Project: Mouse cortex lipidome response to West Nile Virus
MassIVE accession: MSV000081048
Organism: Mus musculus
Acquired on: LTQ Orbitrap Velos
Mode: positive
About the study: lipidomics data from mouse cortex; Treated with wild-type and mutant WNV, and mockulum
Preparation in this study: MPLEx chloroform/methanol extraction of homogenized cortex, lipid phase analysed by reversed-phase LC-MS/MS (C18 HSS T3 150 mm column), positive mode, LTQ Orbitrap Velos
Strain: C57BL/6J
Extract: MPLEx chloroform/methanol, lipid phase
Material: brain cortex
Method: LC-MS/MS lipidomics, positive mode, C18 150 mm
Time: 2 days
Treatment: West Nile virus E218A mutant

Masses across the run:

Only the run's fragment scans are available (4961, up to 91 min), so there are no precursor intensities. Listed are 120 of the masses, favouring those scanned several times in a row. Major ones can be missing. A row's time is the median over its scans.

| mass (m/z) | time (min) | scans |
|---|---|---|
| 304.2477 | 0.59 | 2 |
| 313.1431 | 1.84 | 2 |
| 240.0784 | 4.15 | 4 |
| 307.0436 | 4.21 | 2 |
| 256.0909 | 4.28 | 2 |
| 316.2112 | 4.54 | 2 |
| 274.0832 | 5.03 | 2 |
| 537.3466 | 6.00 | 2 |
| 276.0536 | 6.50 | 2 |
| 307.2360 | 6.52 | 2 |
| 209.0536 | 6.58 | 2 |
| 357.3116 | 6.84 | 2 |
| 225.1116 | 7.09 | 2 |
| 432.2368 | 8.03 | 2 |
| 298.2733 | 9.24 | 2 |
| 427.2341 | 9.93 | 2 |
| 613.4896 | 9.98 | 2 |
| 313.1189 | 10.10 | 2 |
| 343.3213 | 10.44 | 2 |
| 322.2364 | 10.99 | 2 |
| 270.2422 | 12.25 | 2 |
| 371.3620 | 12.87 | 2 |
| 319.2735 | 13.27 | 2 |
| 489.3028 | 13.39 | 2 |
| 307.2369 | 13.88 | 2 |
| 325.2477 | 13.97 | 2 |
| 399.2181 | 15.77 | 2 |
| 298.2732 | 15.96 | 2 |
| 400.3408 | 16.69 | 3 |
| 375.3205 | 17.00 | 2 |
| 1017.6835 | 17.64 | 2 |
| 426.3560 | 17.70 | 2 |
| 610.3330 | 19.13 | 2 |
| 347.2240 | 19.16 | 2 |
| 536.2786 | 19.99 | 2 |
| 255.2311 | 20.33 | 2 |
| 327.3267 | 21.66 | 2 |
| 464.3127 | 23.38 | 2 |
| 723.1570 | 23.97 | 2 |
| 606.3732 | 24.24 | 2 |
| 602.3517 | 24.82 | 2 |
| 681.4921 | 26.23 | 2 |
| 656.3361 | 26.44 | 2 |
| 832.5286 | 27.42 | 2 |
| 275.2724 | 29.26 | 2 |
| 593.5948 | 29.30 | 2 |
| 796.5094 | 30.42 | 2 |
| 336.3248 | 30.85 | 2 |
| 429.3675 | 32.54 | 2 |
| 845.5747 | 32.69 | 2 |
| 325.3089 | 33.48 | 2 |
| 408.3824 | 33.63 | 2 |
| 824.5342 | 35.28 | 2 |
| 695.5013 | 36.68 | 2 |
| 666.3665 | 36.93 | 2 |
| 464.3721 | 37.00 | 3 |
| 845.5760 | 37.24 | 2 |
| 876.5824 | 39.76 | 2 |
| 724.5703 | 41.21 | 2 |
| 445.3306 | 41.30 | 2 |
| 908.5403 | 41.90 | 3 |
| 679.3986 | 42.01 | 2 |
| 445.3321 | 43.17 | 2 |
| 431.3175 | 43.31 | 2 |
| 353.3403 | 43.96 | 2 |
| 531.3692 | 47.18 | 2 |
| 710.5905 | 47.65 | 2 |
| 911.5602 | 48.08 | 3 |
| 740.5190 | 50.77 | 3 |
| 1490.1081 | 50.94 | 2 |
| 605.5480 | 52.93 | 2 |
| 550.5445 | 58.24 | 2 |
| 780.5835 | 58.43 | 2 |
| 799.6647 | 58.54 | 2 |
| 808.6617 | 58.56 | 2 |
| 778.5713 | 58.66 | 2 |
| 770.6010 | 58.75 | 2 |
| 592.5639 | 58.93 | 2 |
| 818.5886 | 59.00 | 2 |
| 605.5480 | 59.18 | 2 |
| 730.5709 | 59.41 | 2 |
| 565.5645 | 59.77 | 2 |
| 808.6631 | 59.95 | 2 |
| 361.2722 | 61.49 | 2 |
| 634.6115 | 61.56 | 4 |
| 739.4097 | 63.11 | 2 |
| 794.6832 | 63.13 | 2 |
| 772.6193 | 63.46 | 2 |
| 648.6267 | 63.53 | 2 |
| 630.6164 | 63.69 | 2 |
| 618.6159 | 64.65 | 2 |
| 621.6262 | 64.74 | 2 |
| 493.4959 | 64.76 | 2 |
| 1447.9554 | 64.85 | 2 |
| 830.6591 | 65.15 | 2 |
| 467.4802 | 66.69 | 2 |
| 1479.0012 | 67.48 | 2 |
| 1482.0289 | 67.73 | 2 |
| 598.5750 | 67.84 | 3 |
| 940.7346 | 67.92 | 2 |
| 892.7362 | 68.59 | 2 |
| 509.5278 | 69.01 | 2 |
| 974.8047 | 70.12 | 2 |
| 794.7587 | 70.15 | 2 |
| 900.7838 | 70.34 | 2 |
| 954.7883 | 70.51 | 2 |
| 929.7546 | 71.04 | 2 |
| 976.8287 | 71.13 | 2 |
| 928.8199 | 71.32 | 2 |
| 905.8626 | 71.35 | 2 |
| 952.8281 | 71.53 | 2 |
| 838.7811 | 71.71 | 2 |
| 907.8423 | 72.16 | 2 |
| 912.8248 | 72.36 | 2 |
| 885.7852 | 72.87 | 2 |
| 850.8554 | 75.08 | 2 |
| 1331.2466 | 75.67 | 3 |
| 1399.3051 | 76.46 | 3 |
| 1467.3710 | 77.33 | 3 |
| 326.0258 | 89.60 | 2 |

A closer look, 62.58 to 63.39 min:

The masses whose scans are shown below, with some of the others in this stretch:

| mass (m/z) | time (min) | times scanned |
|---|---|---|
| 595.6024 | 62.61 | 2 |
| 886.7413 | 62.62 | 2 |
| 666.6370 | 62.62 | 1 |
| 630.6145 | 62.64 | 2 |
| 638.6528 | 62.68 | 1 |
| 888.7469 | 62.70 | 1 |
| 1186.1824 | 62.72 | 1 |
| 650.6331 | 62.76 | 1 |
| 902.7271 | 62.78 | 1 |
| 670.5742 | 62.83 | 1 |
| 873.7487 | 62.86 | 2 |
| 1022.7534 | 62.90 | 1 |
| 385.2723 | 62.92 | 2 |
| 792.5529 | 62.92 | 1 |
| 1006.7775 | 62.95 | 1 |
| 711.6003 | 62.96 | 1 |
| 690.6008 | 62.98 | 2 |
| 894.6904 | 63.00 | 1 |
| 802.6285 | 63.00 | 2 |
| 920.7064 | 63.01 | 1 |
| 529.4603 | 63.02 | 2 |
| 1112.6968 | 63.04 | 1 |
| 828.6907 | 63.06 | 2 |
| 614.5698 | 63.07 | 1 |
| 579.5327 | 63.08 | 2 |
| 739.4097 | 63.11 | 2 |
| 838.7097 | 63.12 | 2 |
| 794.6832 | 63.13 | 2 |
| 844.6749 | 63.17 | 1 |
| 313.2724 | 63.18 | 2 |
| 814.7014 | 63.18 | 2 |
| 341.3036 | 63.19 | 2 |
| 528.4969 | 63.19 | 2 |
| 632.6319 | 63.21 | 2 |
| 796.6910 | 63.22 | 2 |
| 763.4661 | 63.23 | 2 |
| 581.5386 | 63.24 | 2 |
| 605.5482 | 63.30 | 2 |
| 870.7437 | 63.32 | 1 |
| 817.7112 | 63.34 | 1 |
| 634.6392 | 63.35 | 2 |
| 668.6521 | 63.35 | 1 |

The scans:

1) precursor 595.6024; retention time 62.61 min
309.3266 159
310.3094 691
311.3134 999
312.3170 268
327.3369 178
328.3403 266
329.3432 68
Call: Best ion formula, uncertain: C38H77N2O2+. The selected precursor is its M+2 isotope peak.

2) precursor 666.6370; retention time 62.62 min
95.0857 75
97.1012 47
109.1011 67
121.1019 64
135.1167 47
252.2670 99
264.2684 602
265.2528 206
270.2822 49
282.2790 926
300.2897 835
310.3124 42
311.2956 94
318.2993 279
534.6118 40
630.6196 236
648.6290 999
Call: A weak lead: Cer 42:1;O3, C42H83NO4, [M+H]+. (p = 0.58).
Fragment ions: 95.0857 C7H11+; 97.1012 C7H13+; 109.1011 C8H13+; 121.1019 C9H13+; 135.1167 C10H15+; 264.2684 C18H34N+; 265.2528 C18H33O+; 282.2790 C18H36NO+; 300.2897 C18H38NO2+; 311.2956 C20H39O2+; 318.2993 C18H40NO3+; 630.6196 C42H80NO2+; 648.6290 C42H82NO3+

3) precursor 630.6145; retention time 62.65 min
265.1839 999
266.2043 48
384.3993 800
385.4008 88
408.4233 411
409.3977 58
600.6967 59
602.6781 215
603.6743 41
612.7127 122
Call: Comes out with scan 2, and the two masses fit one molecule, C42H83NO4, as [M+H]+ there and [M+H-2H2O]+ here. That would make the ion C42H80NO2+.

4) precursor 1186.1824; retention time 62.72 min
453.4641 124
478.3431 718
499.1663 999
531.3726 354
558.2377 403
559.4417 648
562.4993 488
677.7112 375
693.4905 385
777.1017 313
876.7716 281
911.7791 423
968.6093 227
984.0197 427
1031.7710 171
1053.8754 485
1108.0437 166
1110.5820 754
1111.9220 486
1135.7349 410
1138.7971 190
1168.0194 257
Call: Composition C76H153N4O4+; not identified further. Another ion of the same compound would help confirm this. Much of the strong signal is not assigned to this ion.

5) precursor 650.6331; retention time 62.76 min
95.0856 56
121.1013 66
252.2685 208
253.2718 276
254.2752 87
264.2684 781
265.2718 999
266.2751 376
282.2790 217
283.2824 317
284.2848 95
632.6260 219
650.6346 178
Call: Composition C42H82NO3+; not identified further. The selected precursor is its M+2 isotope peak.

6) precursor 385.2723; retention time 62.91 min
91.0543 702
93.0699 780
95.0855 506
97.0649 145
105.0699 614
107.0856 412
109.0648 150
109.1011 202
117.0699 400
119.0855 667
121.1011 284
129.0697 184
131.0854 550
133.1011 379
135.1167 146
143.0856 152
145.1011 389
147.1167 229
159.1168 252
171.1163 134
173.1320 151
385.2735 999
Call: Composition C25H37O3+; not identified further. (p = 1.00).
Fragment ions: 91.0543 C7H7+; 93.0699 C7H9+; 95.0855 C7H11+; 97.0649 C6H9O+; 105.0699 C8H9+; 107.0856 C8H11+; 109.0648 C7H9O+; 109.1011 C8H13+; 117.0699 C9H9+; 119.0855 C9H11+; 121.1011 C9H13+; 129.0697 C10H9+; 131.0854 C10H11+; 133.1011 C10H13+; 135.1167 C10H15+; 143.0856 C11H11+; 145.1011 C11H13+; 147.1167 C11H15+; 159.1168 C12H15+; 171.1163 C13H15+; 173.1320 C13H17+; 385.2735 C25H37O3+ (precursor)

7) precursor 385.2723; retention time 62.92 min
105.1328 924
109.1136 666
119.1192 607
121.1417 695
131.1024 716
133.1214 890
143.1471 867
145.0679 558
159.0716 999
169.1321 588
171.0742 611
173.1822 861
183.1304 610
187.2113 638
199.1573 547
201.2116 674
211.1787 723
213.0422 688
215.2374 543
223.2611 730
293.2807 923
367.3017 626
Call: Composition C25H37O3+; not identified further. A better scan would help confirm this. Much of the strong signal is not assigned to this ion.

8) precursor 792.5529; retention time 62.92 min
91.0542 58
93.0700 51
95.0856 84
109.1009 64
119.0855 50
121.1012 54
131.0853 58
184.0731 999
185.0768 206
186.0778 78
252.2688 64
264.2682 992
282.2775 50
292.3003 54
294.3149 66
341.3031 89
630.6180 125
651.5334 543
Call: Composition C45H79NO8P+; not identified further. (p = 1.00). Class: Glycerophospholipids.
Fragment ions: 91.0542 C7H7+; 93.0700 C7H9+; 95.0856 C7H11+; 109.1009 C8H13+; 119.0855 C9H11+; 121.1012 C9H13+; 131.0853 C10H11+; 184.0731 C5H15NO4P+; 252.2688 C17H34N+; 264.2682 C18H34N+; 292.3003 C20H38N+; 294.3149 C20H40N+

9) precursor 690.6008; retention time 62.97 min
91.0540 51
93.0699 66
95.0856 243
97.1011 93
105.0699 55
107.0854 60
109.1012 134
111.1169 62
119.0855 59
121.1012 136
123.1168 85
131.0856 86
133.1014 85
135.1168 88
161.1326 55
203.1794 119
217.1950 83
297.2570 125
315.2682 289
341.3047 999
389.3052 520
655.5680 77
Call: Level 3: DG 18:0_22:4 | C43H76O5 | [M+NH4]+.
Fragment ions: 91.0540 C7H7+; 93.0699 C7H9+; 95.0856 C7H11+; 97.1011 C7H13+; 105.0699 C8H9+; 107.0854 C8H11+; 109.1012 C8H13+; 111.1169 C8H15+; 119.0855 C9H11+; 121.1012 C9H13+; 123.1168 C9H15+; 131.0856 C10H11+; 133.1014 C10H13+; 135.1168 C10H15+; 161.1326 C12H17+; 203.1794 C15H23+; 217.1950 C16H25+; 297.2570 C22H33+; 315.2682 C22H35O+; 341.3047 C21H41O3+; 389.3052 C25H41O3+; 655.5680 C43H75O4+

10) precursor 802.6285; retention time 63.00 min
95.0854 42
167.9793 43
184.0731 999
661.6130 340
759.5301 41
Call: Composition C45H89NO8P+; not identified further. (p = 0.99). Class: Glycerophospholipids.
Fragment ions: 95.0854 C7H11+; 184.0731 C5H15NO4P+; 661.6130 C43H81O4+

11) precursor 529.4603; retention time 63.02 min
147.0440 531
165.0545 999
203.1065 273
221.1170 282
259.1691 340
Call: [M+H]+ of C35H60O3; a weak lead is CCCCCCCCCCCCCCCCCCOC(=O)C=Cc1cc(C(C)(C)C)c(O)c(C(C)(C)C)c1 or something close to it. (p = 0.70). Class: Fatty Acyls.
Fragment ions: 147.0440 C9H7O2+; 165.0545 C9H9O3+; 203.1065 C13H15O2+; 221.1170 C13H17O3+; 259.1691 C17H23O2+

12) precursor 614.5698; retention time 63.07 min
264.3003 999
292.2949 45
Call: Best ion formula, uncertain: C37H76NO5+. A better scan would help confirm this. Much of the strong signal is not assigned to this ion.

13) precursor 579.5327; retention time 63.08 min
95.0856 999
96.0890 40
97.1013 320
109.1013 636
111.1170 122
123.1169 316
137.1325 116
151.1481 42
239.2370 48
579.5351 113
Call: Composition C37H71O4+; not identified further. (p = 1.00). Class: Glycerolipids.
Fragment ions: 95.0856 C7H11+; 97.1013 C7H13+; 109.1013 C8H13+; 111.1170 C8H15+; 123.1169 C9H15+; 137.1325 C10H17+; 151.1481 C11H19+; 239.2370 C16H31O+; 579.5351 C37H71O4+ (precursor)

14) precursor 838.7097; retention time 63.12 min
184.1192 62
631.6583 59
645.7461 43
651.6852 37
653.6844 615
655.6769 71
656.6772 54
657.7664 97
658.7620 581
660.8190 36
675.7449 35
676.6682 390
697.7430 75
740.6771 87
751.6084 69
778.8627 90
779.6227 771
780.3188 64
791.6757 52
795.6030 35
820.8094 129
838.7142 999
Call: Composition C50H96NO8+; not identified further. A better scan would help confirm this.

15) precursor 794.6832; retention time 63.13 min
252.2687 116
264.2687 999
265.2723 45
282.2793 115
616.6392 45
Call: Ion C48H92NO7+, likely [M+H-H2O]+ of C48H93NO8; structure open. (p = 0.99). Class: Sphingolipids.
Fragment ions: 252.2687 C17H34N+; 264.2687 C18H34N+; 282.2793 C18H36NO+; 616.6392 C42H82NO+

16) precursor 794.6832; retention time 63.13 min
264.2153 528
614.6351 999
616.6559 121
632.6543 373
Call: Composition C48H92NO7+; not identified further. A better scan would help confirm this.

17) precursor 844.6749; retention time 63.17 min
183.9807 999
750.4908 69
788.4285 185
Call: Best ion formula, uncertain: C48H95NO8P+. A better scan would help confirm this.

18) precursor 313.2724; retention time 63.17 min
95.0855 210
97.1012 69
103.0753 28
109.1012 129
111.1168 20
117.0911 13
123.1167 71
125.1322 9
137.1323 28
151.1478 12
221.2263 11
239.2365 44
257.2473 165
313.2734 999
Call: Composition C19H37O3+; not identified further. (p = 1.00). Class: Glycerolipids.
Fragment ions: 95.0855 C7H11+; 97.1012 C7H13+; 103.0753 C5H11O2+; 109.1012 C8H13+; 111.1168 C8H15+; 117.0911 C6H13O2+; 123.1167 C9H15+; 125.1322 C9H17+; 137.1323 C10H17+; 151.1478 C11H19+; 221.2263 C16H29+; 239.2365 C16H31O+; 257.2473 C16H33O2+; 313.2734 C19H37O3+ (precursor)

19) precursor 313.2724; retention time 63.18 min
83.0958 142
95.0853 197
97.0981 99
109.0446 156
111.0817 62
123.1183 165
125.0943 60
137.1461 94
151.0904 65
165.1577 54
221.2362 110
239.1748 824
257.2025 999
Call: Composition C19H37O3+; not identified further. A better scan would help confirm this. Much of the strong signal is not assigned to this ion.

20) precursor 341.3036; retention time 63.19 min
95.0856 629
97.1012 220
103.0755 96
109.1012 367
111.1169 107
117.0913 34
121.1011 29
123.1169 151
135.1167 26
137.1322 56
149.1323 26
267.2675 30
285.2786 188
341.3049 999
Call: Composition C21H41O3+; not identified further. (p = 1.00). Class: Glycerolipids.
Fragment ions: 95.0856 C7H11+; 97.1012 C7H13+; 103.0755 C5H11O2+; 109.1012 C8H13+; 111.1169 C8H15+; 117.0913 C6H13O2+; 121.1011 C9H13+; 123.1169 C9H15+; 135.1167 C10H15+; 137.1322 C10H17+; 149.1323 C11H17+; 267.2675 C18H35O+; 285.2786 C18H37O2+; 341.3049 C21H41O3+ (precursor)

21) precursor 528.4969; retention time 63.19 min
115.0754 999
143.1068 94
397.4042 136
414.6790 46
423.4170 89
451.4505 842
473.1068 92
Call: Best ion formula, uncertain: C32H66NO4+. (p = 0.77).
Fragment ions: 115.0754 C6H11O2+; 143.1068 C8H15O2+; 397.4042 C26H53O2+; 451.4505 C30H59O2+

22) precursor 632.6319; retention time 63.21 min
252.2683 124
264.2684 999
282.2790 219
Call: Fragments are those of a ceramide. Mass fits Cer 18:1;O2/24:0, C42H83NO3, as [M+H-H2O]+.
Fragment ions: 252.2683 C17H34N+; 264.2684 C18H34N+; 282.2790 C18H36NO+

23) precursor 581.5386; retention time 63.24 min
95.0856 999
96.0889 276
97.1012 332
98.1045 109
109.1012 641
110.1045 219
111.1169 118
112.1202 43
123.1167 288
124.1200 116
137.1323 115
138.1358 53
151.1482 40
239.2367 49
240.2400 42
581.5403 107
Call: Best ion formula, uncertain: C37H71O4+. The selected precursor is its M+2 isotope peak. (p = 0.56)

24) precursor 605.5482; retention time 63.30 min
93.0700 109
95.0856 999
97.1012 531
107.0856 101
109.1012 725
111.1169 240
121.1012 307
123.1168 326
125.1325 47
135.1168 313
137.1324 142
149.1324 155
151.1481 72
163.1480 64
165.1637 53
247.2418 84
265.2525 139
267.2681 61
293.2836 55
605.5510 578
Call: Ion C39H73O4+, likely [M+H-H2O]+ of C39H74O5; structure open. (p = 0.95). Class: Glycerolipids.
Fragment ions: 93.0700 C7H9+; 95.0856 C7H11+; 97.1012 C7H13+; 107.0856 C8H11+; 109.1012 C8H13+; 111.1169 C8H15+; 121.1012 C9H13+; 123.1168 C9H15+; 125.1325 C9H17+; 135.1168 C10H15+; 137.1324 C10H17+; 149.1324 C11H17+; 151.1481 C11H19+; 163.1480 C12H19+; 165.1637 C12H21+; 247.2418 C18H31+; 265.2525 C18H33O+; 267.2681 C18H35O+; 293.2836 C20H37O+; 605.5510 C39H73O4+ (precursor)

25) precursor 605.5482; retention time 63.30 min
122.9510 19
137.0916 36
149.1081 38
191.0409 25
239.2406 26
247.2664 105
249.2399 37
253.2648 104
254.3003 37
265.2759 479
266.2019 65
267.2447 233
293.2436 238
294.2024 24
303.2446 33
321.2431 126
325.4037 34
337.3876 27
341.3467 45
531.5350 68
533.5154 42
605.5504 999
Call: Composition C39H73O4+; not identified further. A better scan would help confirm this.

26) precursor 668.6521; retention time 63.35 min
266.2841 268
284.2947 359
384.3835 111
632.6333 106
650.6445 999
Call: Ion C42H86NO4+, likely [M+H]+ of C42H85NO4; structure open. (p = 1.00). Class: Sphingolipids.
Fragment ions: 266.2841 C18H36N+; 284.2947 C18H38NO+; 384.3835 C24H50NO2+; 632.6333 C42H82NO2+; 650.6445 C42H84NO3+

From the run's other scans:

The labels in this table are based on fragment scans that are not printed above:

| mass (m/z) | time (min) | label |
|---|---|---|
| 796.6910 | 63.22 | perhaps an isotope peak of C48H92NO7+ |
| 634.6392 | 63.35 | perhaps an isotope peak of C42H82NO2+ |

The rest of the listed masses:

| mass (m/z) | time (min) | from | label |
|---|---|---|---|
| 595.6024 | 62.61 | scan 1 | perhaps an isotope peak of C38H77N2O2+ |
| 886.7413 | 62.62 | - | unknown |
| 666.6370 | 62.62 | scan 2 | tentatively Cer 42:1;O3, C42H83NO4 [M+H]+ |
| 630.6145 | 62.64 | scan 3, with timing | probably [M+H-2H2O]+ of the molecule that gives 666.6370 (tentatively Cer 42:1;O3) |
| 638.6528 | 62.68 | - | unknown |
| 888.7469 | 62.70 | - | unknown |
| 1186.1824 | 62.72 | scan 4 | probably C76H153N4O4+ (the spectrum may be mixed) |
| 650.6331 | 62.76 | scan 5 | perhaps an isotope peak of C42H82NO3+ |
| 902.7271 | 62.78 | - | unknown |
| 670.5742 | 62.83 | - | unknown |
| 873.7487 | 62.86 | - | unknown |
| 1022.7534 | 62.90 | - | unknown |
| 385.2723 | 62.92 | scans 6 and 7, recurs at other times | C25H37O3+ (perhaps background, or a peak's tail) |
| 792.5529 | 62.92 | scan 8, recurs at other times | C45H79NO8P+ (perhaps background, or a peak's tail) |
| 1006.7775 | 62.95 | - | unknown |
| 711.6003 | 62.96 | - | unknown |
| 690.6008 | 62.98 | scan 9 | DG 18:0_22:4, C43H76O5 [M+NH4]+ |
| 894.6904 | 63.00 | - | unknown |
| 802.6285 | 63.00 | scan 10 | C45H89NO8P+ |
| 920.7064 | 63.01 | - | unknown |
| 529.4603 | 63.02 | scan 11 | tentatively CCCCCCCCCCCCCCCCCCOC(=O)C=Cc1cc(C(C)(C)C)c(O)c(C(C)(C)C)c1 or an isomer, C35H60O3 [M+H]+, usually a lab contaminant |
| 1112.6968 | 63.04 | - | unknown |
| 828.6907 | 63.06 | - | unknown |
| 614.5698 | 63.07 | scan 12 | tentatively C37H76NO5+ (the spectrum may be mixed) |
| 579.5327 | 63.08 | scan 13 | C37H71O4+ |
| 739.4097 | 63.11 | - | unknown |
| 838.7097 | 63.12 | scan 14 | probably C50H96NO8+ |
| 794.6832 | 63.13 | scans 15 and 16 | probably C48H93NO8 [M+H-H2O]+ |
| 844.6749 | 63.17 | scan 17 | tentatively C48H95NO8P+ |
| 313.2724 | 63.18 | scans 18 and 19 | C19H37O3+ |
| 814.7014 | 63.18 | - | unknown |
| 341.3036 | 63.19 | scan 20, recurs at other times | C21H41O3+ (perhaps background, or a peak's tail) |
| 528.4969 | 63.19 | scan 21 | tentatively C32H66NO4+ |
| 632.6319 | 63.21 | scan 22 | Cer 18:1;O2/24:0, C42H83NO3 [M+H-H2O]+ |
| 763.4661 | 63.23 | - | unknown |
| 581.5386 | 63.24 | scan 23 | perhaps an isotope peak of C37H71O4+ |
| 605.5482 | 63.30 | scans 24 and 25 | probably C39H74O5 [M+H-H2O]+ |
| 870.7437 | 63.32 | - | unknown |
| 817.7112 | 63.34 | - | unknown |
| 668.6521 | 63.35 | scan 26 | probably C42H85NO4 [M+H]+ |

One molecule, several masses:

- At 62.62 min, 2 masses probably come from one molecule, tentatively Cer 42:1;O3 (C42H83NO4): 666.6370 [M+H]+ and 630.6145 [M+H-2H2O]+.